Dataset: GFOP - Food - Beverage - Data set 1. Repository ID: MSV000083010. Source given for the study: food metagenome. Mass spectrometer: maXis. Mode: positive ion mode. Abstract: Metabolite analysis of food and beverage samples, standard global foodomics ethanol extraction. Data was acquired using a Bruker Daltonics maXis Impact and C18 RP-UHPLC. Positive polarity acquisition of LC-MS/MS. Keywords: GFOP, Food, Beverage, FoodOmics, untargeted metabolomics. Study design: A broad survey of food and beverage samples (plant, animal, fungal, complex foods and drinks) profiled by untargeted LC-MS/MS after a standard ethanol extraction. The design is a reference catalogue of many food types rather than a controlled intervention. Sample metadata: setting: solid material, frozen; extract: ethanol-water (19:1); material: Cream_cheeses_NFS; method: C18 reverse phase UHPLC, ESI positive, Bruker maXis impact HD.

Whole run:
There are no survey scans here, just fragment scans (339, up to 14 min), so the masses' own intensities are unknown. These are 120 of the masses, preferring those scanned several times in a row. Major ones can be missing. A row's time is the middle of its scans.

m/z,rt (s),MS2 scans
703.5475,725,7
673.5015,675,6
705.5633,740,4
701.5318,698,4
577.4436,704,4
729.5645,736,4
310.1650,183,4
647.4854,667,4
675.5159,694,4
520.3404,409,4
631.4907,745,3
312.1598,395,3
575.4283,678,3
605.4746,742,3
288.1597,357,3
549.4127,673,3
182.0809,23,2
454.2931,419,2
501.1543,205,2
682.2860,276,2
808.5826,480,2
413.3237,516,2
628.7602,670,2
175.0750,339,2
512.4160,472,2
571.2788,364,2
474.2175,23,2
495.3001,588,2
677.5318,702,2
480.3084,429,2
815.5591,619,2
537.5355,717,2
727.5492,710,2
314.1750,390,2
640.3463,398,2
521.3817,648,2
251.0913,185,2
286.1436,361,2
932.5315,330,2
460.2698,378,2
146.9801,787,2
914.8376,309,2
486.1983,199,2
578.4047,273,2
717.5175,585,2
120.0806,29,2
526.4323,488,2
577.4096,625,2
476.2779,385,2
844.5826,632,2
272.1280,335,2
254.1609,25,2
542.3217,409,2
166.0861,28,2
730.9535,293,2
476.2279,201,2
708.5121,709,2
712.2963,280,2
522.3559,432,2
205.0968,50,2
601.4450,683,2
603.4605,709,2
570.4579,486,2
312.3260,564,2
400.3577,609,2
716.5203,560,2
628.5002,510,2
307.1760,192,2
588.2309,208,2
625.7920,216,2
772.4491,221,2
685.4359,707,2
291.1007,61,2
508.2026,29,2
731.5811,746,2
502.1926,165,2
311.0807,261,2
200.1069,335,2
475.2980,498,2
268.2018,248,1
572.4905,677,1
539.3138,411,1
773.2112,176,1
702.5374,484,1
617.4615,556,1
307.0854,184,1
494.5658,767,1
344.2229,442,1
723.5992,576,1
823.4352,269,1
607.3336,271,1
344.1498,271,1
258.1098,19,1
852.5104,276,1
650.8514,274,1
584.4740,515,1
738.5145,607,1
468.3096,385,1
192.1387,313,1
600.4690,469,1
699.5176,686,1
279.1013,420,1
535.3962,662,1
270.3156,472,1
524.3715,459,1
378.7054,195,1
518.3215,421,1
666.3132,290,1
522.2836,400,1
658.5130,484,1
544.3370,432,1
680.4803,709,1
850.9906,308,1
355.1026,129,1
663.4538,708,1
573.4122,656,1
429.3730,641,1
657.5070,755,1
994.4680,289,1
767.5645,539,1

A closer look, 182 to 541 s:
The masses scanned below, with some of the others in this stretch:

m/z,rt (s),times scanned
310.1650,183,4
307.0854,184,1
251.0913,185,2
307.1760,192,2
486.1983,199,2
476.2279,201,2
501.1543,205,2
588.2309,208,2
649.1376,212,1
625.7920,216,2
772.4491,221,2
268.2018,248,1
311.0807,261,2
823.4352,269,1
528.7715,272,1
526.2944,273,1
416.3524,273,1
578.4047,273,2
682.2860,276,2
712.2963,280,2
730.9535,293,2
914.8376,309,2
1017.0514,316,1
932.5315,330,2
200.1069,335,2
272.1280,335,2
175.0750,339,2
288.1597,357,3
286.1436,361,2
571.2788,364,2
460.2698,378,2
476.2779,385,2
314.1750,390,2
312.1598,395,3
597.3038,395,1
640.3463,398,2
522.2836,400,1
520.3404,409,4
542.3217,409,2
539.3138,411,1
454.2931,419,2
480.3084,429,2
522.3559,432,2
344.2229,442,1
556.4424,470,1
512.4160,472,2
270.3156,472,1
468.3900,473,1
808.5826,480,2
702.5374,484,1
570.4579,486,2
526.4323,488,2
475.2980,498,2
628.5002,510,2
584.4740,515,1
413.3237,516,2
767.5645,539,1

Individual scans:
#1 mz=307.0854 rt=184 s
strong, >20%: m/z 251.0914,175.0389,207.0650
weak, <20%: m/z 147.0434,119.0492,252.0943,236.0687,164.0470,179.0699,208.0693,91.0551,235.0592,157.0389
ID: Likely metal adduct ion.

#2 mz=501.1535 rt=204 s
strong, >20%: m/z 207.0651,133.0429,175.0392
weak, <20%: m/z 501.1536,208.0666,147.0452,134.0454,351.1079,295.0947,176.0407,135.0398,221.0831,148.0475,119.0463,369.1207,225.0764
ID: Ranked ion formulas (unconfirmed): C21H29N2O10S+ 0.09. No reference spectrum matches.

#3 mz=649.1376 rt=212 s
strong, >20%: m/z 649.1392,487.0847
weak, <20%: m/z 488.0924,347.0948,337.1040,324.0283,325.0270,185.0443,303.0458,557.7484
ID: Tentatively q-Gal-glu, O=c1c(OC2OC(CO)C(O)C(O)C2O)c(-c2ccc(O)c(O)c2)oc2cc(OC3OC(CO)C(O)C(O)C3O)cc(O)c12 or a related isomer (C27H30O17, [M+Na]+).
Peak formulas, by exact mass:
  649.1392: C27H30NaO17+ precursor
  487.0847: C21H20NaO12+
  347.0948: C12H20NaO10+
  337.1040: C18H18NaO5+
  303.0458: C13H12NaO7+
  185.0443: C8H9O5+

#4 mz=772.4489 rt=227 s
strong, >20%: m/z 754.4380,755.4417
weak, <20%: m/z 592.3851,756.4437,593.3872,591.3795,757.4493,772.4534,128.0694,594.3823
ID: C39H66NO14+; most likely C39H65NO14 as [M+H]+. No structure assigned.
Peak formulas, by exact mass:
  772.4534: C39H66NO14+ precursor
  754.4380: C39H64NO13+ (loss of H2O)
  592.3851: C33H54NO8+

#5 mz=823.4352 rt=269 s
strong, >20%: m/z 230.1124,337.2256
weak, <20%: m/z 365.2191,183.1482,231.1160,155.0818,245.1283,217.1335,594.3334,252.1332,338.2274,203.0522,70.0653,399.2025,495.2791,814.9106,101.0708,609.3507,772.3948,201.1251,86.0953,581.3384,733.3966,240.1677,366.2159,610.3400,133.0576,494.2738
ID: Tentative composition C41H59N8O10+. Another ion of the same compound would help confirm this.
Peak formulas, by exact mass:
  594.3334: C37H44N3O4+
  252.1332: C12H18N3O3+
  245.1283: C14H17N2O2+
  230.1124: C9H16N3O4+
  217.1335: C13H17N2O+
  183.1482: C10H19N2O+
  155.0818: C7H11N2O2+
  101.0708: C4H9N2O+
  70.0653: C4H8N+

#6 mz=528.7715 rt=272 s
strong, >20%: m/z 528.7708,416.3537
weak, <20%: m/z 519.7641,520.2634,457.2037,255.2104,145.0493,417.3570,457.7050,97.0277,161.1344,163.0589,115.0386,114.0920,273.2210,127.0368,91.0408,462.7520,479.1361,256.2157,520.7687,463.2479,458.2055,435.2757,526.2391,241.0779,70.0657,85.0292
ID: Low-mass fragments fit 115.0386 C5H7O3+, 114.0920 C6H12NO+, 85.0292 C4H5O2+, 70.0657 C4H8N+. No formula scored well. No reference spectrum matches.

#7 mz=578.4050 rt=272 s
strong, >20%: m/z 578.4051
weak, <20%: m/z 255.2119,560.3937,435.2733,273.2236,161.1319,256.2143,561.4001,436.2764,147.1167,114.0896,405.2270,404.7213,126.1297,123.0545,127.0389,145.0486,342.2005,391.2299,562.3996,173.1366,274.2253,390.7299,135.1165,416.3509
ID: [M+H]+ of C33H55NO7; probably CC1CCC2(NC1)OC1CC3C4CCC5CC(OC6OC(CO)C(O)C(O)C6O)CCC5(C)C4CCC3(C)C1C2C or a near isomer.
Peak formulas, by exact mass:
  578.4051: C33H56NO7+ precursor
  561.4001: C33H55NO6+•
  560.3937: C33H54NO6+ (loss of H2O)
  435.2733: C25H39O6+
  416.3509: C27H46NO2+
  405.2270: C23H33O6+
  255.2119: C19H27+
  161.1319: C12H17+
  147.1167: C11H15+
  145.0486: C6H9O4+
  135.1165: C10H15+
  127.0389: C6H7O3+

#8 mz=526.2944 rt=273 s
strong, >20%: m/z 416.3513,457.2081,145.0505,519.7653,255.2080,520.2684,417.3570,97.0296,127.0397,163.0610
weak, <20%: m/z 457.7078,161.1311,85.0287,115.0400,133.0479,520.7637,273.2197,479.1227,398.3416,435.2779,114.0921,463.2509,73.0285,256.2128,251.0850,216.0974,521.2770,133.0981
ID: Low-mass fragments fit 127.0397 C6H7O3+, 114.0921 C6H12NO+, 85.0287 C4H5O2+, 73.0285 C3H5O2+. No formula scored well. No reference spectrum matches.

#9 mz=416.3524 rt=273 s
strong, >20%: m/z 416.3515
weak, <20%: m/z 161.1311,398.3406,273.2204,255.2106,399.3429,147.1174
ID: [M+H]+ of C27H45NO2, probably Tomatidine, CC1CCC2(NC1)OC1CC3C4CCC5CC(O)CCC5(C)C4CCC3(C)C1C2C.
Candidates for C27H45NO2 [M+H]+, with the chance of each:
  0.78 Tomatidine, CC1CCC2(NC1)OC1CC3C4CCC5CC(O)CCC5(C)C4CCC3(C)C1C2C
  0.22 other
Peak formulas, by exact mass:
  416.3515: C27H46NO2+ precursor
  398.3406: C27H44NO+ (loss of H2O)
  273.2204: C19H29O+
  255.2106: C19H27+
  147.1174: C11H15+

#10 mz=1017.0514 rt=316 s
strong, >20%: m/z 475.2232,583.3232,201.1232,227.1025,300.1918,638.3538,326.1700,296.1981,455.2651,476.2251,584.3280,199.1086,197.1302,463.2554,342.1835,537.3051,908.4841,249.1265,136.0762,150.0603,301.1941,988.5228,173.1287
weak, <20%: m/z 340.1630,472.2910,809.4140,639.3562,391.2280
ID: Low-mass fragments fit 136.0762 C8H10NO+. Possible markers: 136.0762 (tyrosine immonium). No formula scored well. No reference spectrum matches.

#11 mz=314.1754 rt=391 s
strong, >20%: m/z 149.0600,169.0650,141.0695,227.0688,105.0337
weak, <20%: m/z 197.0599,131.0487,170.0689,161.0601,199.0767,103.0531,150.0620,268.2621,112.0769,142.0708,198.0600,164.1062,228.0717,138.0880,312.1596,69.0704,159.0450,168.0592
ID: Tentative composition C19H24NO3+. This scan alone may not settle the call.
Peak formulas, by exact mass:
  227.0688: C14H11O3+ (loss of C5H13N)
  197.0599: C13H9O2+
  169.0650: C12H9O+
  161.0601: C10H9O2+
  149.0600: C9H9O2+
  141.0695: C11H9+
  131.0487: C9H7O+
  105.0337: C7H5O+

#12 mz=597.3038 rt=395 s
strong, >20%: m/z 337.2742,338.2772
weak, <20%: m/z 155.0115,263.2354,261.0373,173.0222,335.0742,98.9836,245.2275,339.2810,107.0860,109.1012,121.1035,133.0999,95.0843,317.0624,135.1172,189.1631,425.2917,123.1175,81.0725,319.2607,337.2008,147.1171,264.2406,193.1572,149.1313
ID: A weak lead: LPI 18:2, C27H49O12P, [M+H]+.
Peak formulas, by exact mass:
  337.2742: C21H37O3+
  335.0742: C9H20O11P+
  263.2354: C18H31O+
  261.0373: C6H14O9P+

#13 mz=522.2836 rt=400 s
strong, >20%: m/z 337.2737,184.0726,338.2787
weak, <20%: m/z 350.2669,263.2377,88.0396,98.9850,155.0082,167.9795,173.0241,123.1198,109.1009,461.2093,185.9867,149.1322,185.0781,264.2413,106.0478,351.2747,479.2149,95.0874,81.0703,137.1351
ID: A weak lead: LPS 18:2, C24H44NO9P, [M+H]+.
Peak formulas, by exact mass:
  351.2747: C18H39O6+
  350.2669: C21H36NO3+
  337.2737: C21H37O3+
  263.2377: C18H31O+
  184.0726: C5H15NO4P+
  149.1322: C11H17+
  109.1009: C8H13+
  98.9850: H4O4P+
  88.0396: C3H6NO2+
  81.0703: C6H9+

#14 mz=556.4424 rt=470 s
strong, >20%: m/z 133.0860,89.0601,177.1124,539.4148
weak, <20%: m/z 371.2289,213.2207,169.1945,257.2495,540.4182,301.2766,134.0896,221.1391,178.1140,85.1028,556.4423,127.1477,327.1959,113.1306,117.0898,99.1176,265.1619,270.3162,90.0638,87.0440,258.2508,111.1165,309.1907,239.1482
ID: Tentatively Octaethylene glycol monododecyl ether, CCCCCCCCCCCCOCCOCCOCCOCCOCCOCCOCCOCCO or a related isomer (C28H58O9, [M+NH4]+).
Peak formulas, by exact mass:
  556.4423: C28H62NO9+ precursor
  539.4148: C28H59O9+ (loss of NH3)
  371.2289: C16H35O9+
  301.2766: C21H35N+•
  221.1391: C10H21O5+
  213.2207: C14H29O+
  177.1124: C8H17O4+
  169.1945: C12H25+
  133.0860: C6H13O3+
  127.1477: C9H19+
  99.1176: C7H15+
  89.0601: C4H9O2+

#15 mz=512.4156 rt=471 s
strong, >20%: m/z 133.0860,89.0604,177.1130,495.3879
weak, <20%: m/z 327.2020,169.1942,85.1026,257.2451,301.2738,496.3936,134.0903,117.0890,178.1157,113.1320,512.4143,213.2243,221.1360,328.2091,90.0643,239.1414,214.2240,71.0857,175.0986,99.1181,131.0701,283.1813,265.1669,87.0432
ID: Tentatively Dodecylheptaglycol, CCCCCCCCCCCCOCCOCCOCCOCCOCCOCCOCCO or a related isomer (C26H54O8, [M+NH4]+). Likely class: Organooxygen compounds.
Peak formulas, by exact mass:
  512.4143: C26H58NO8+ precursor
  495.3879: C26H55O8+ (loss of NH3)
  327.2020: C14H31O8+
  177.1130: C8H17O4+
  169.1942: C12H25+
  133.0860: C6H13O3+
  113.1320: C8H17+
  89.0604: C4H9O2+

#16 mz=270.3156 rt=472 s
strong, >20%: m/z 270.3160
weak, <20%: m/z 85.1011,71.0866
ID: Ion formula C18H40N+; adduct and structure open. Likely class: Organonitrogen compounds.
Peak formulas, by exact mass:
  270.3160: C18H40N+ precursor
  85.1011: C6H13+

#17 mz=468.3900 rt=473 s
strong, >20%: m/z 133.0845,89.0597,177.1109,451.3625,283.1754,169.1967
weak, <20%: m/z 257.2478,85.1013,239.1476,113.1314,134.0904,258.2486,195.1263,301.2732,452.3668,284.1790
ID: Ion formula C24H54NO7+; adduct and structure open. This scan alone may not settle the call.

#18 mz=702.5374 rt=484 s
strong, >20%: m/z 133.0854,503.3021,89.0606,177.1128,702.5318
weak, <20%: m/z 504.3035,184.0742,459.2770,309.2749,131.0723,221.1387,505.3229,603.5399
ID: Tentative composition C35H76NO12+.
Candidates for C35H72O12 [M+NH4]+, with the chance of each:
  0.26 CCCCCCCCCCCCCOCCOCCOCCOCCOCCOCCOCCOCCOCCOCCOCCO
  0.04 CCCCCCCCCCCC(C)OCCOCCOCCOCCOCCOCCOCCOCCOCCOCCOCCO (in silico)
  0.70 other
Peak formulas, by exact mass:
  702.5318: C35H76NO12+ precursor
  459.2770: C20H43O11+
  221.1387: C10H21O5+
  177.1128: C8H17O4+
  133.0854: C6H13O3+
  89.0606: C4H9O2+

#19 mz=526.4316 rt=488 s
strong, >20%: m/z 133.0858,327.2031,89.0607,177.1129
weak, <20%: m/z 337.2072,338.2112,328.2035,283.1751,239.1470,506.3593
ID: C27H60NO8+; most likely C27H56O8 as [M+NH4]+. No structure assigned. This scan alone may not settle the call.
Candidates for C27H56O8 [M+NH4]+, with the chance of each:
  0.13 CCCCCCCCCCCCCOCCOCCOCCOCCOCCOCCOCCO
  0.11 CC(C)CCCCCCCCCCOCCOCCOCCOCCOCCOCCOCCO
  0.76 other
Peak formulas, by exact mass:
  283.1751: C12H27O7+

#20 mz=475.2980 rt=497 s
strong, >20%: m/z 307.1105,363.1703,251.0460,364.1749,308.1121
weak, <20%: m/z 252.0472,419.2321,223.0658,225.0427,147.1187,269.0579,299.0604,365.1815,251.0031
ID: C28H44O4P+; most likely C28H43O4P as [M+H]+. No structure assigned.
Peak formulas, by exact mass:
  419.2321: C24H36O4P+ (loss of C4H8)
  363.1703: C20H28O4P+
  307.1105: C16H20O4P+
  251.0460: C12H12O4P+

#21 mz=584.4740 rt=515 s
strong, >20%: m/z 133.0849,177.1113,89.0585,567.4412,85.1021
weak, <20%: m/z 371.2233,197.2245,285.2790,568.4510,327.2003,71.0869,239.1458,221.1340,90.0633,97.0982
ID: Tentatively CCCCCCCCCCCCCCOCCOCCOCCOCCOCCOCCOCCOCCO or a related isomer (C30H62O9, [M+NH4]+). Likely class: Organooxygen compounds. This scan alone may not settle the call.
Peak formulas, by exact mass:
  327.2003: C14H31O8+
  285.2790: C18H37O2+
  177.1113: C8H17O4+
  133.0849: C6H13O3+

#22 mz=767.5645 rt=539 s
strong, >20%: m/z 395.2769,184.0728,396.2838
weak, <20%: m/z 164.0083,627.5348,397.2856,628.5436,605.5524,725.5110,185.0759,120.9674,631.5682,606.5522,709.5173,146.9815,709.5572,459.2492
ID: Tentative composition C42H80NaO10+.
Peak formulas, by exact mass:
  605.5524: C39H73O4+

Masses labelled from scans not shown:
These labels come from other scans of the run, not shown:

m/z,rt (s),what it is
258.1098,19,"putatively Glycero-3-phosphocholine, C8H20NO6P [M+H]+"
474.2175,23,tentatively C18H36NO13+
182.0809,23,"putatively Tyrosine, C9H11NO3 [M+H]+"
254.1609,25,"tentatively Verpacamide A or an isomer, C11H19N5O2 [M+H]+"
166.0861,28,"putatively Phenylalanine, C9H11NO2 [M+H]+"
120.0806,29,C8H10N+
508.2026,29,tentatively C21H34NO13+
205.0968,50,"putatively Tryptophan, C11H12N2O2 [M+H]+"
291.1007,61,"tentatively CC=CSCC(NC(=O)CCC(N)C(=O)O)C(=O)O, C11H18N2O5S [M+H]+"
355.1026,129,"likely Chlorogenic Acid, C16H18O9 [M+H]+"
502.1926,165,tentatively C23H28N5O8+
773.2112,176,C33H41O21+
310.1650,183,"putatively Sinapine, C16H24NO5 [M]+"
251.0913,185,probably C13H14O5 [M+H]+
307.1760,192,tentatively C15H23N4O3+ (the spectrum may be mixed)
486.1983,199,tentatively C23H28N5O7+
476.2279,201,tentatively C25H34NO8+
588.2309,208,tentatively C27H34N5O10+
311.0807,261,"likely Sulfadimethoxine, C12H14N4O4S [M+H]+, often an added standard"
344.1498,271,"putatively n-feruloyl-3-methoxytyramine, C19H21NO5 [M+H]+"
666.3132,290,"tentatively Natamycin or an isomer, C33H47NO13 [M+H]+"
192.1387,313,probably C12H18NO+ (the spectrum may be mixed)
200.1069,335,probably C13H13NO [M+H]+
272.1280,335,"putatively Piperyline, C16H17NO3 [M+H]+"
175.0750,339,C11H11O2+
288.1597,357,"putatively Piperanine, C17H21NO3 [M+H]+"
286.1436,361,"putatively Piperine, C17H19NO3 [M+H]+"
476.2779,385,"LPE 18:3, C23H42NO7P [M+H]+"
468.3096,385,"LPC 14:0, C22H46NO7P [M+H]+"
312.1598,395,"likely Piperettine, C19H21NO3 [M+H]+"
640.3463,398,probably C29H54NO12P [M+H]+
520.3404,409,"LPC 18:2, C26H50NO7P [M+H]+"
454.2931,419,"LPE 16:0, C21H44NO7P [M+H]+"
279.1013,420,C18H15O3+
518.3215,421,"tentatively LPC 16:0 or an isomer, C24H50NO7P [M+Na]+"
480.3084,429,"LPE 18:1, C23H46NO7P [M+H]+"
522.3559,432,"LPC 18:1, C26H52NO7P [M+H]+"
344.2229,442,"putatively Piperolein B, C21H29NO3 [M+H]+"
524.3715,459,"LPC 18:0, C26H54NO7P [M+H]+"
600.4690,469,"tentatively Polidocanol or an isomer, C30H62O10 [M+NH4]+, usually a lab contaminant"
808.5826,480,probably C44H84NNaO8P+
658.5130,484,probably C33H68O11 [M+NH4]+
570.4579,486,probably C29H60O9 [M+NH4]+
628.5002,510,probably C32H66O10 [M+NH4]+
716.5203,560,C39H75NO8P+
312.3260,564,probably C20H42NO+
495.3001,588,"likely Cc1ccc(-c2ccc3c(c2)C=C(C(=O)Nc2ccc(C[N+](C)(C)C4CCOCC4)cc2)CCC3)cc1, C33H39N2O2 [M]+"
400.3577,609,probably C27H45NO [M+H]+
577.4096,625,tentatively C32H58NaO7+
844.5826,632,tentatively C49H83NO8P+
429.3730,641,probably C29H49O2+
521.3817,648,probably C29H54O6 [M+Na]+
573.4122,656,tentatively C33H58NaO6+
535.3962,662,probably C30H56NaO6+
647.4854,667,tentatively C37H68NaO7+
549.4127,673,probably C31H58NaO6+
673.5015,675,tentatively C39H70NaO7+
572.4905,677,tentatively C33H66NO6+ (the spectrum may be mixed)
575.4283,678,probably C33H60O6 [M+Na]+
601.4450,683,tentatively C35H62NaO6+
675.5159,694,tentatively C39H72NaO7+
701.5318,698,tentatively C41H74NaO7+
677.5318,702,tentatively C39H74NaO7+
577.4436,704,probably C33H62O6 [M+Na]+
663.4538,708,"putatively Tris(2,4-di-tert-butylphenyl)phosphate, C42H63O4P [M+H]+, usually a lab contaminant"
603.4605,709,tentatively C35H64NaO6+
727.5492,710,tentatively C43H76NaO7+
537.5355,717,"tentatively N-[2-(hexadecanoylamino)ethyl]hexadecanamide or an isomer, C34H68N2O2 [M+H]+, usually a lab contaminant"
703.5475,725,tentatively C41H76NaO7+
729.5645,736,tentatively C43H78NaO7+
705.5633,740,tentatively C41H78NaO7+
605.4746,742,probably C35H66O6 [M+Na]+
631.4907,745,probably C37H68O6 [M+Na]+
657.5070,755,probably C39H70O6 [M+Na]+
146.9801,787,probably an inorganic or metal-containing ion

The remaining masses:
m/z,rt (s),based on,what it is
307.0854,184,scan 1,probably a metal adduct ion
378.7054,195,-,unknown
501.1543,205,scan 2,unknown
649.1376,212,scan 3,"tentatively q-Gal-glu or an isomer, C27H30O17 [M+Na]+"
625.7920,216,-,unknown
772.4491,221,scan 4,probably C39H65NO14 [M+H]+
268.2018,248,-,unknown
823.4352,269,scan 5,tentatively C41H59N8O10+
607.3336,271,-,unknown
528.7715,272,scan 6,unknown
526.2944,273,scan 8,unknown
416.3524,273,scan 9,"likely Tomatidine, C27H45NO2 [M+H]+"
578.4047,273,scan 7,"likely CC1CCC2(NC1)OC1CC3C4CCC5CC(OC6OC(CO)C(O)C(O)C6O)CCC5(C)C4CCC3(C)C1C2C or an isomer, C33H55NO7 [M+H]+"
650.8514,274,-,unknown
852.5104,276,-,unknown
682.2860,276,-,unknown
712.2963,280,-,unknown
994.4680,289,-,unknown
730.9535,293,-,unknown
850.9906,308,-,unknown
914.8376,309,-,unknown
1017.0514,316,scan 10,unknown
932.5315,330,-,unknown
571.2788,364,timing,probably [2M+H]+ of the molecule that gives 286.1436 (putatively Piperine)
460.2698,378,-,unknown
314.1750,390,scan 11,tentatively C19H24NO3+
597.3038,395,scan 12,"tentatively LPI 18:2, C27H49O12P [M+H]+"
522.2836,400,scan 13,"tentatively LPS 18:2, C24H44NO9P [M+H]+"
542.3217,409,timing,probably [M+Na]+ of the molecule that gives 520.3404 (LPC 18:2)
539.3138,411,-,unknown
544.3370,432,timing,probably [M+Na]+ of the molecule that gives 522.3559 (LPC 18:1)
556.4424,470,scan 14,"tentatively Octaethylene glycol monododecyl ether or an isomer, C28H58O9 [M+NH4]+, usually a lab contaminant"
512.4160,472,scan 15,"tentatively Dodecylheptaglycol or an isomer, C26H54O8 [M+NH4]+, usually a lab contaminant"
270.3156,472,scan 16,C18H40N+
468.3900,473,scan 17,probably C24H54NO7+
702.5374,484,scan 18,tentatively C35H76NO12+
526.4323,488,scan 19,probably C27H56O8 [M+NH4]+
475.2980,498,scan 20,probably C28H43O4P [M+H]+
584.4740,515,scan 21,"tentatively CCCCCCCCCCCCCCOCCOCCOCCOCCOCCOCCOCCOCCO or an isomer, C30H62O9 [M+NH4]+, usually a lab contaminant"
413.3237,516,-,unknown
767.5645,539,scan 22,tentatively C42H80NaO10+
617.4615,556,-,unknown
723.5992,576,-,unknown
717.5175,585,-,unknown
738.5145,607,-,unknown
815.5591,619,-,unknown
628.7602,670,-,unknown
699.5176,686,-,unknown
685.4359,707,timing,"probably [M+Na]+ of the molecule that gives 663.4538 (putatively Tris(2,4-di-tert-butylphenyl)phosphate), usually a lab contaminant"
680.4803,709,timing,"probably [M+NH4]+ of the molecule that gives 663.4538 (putatively Tris(2,4-di-tert-butylphenyl)phosphate), usually a lab contaminant"
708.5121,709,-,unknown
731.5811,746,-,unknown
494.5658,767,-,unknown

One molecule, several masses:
- At 361 s, 2 masses probably come from one molecule, putatively Piperine (C17H19NO3): 286.1436 [M+H]+ and 571.2788 [2M+H]+.
- At 409 s, 2 masses probably come from one molecule, LPC 18:2 (C26H50NO7P): 520.3404 [M+H]+ and 542.3217 [M+Na]+.
- At 432 s, 2 masses probably come from one molecule, LPC 18:1 (C26H52NO7P): 522.3559 [M+H]+ and 544.3370 [M+Na]+.
- At 708 s, 3 masses probably come from one molecule, putatively Tris(2,4-di-tert-butylphenyl)phosphate (C42H63O4P), usually a lab contaminant: 663.4538 [M+H]+, 685.4359 [M+Na]+ and 680.4803 [M+NH4]+.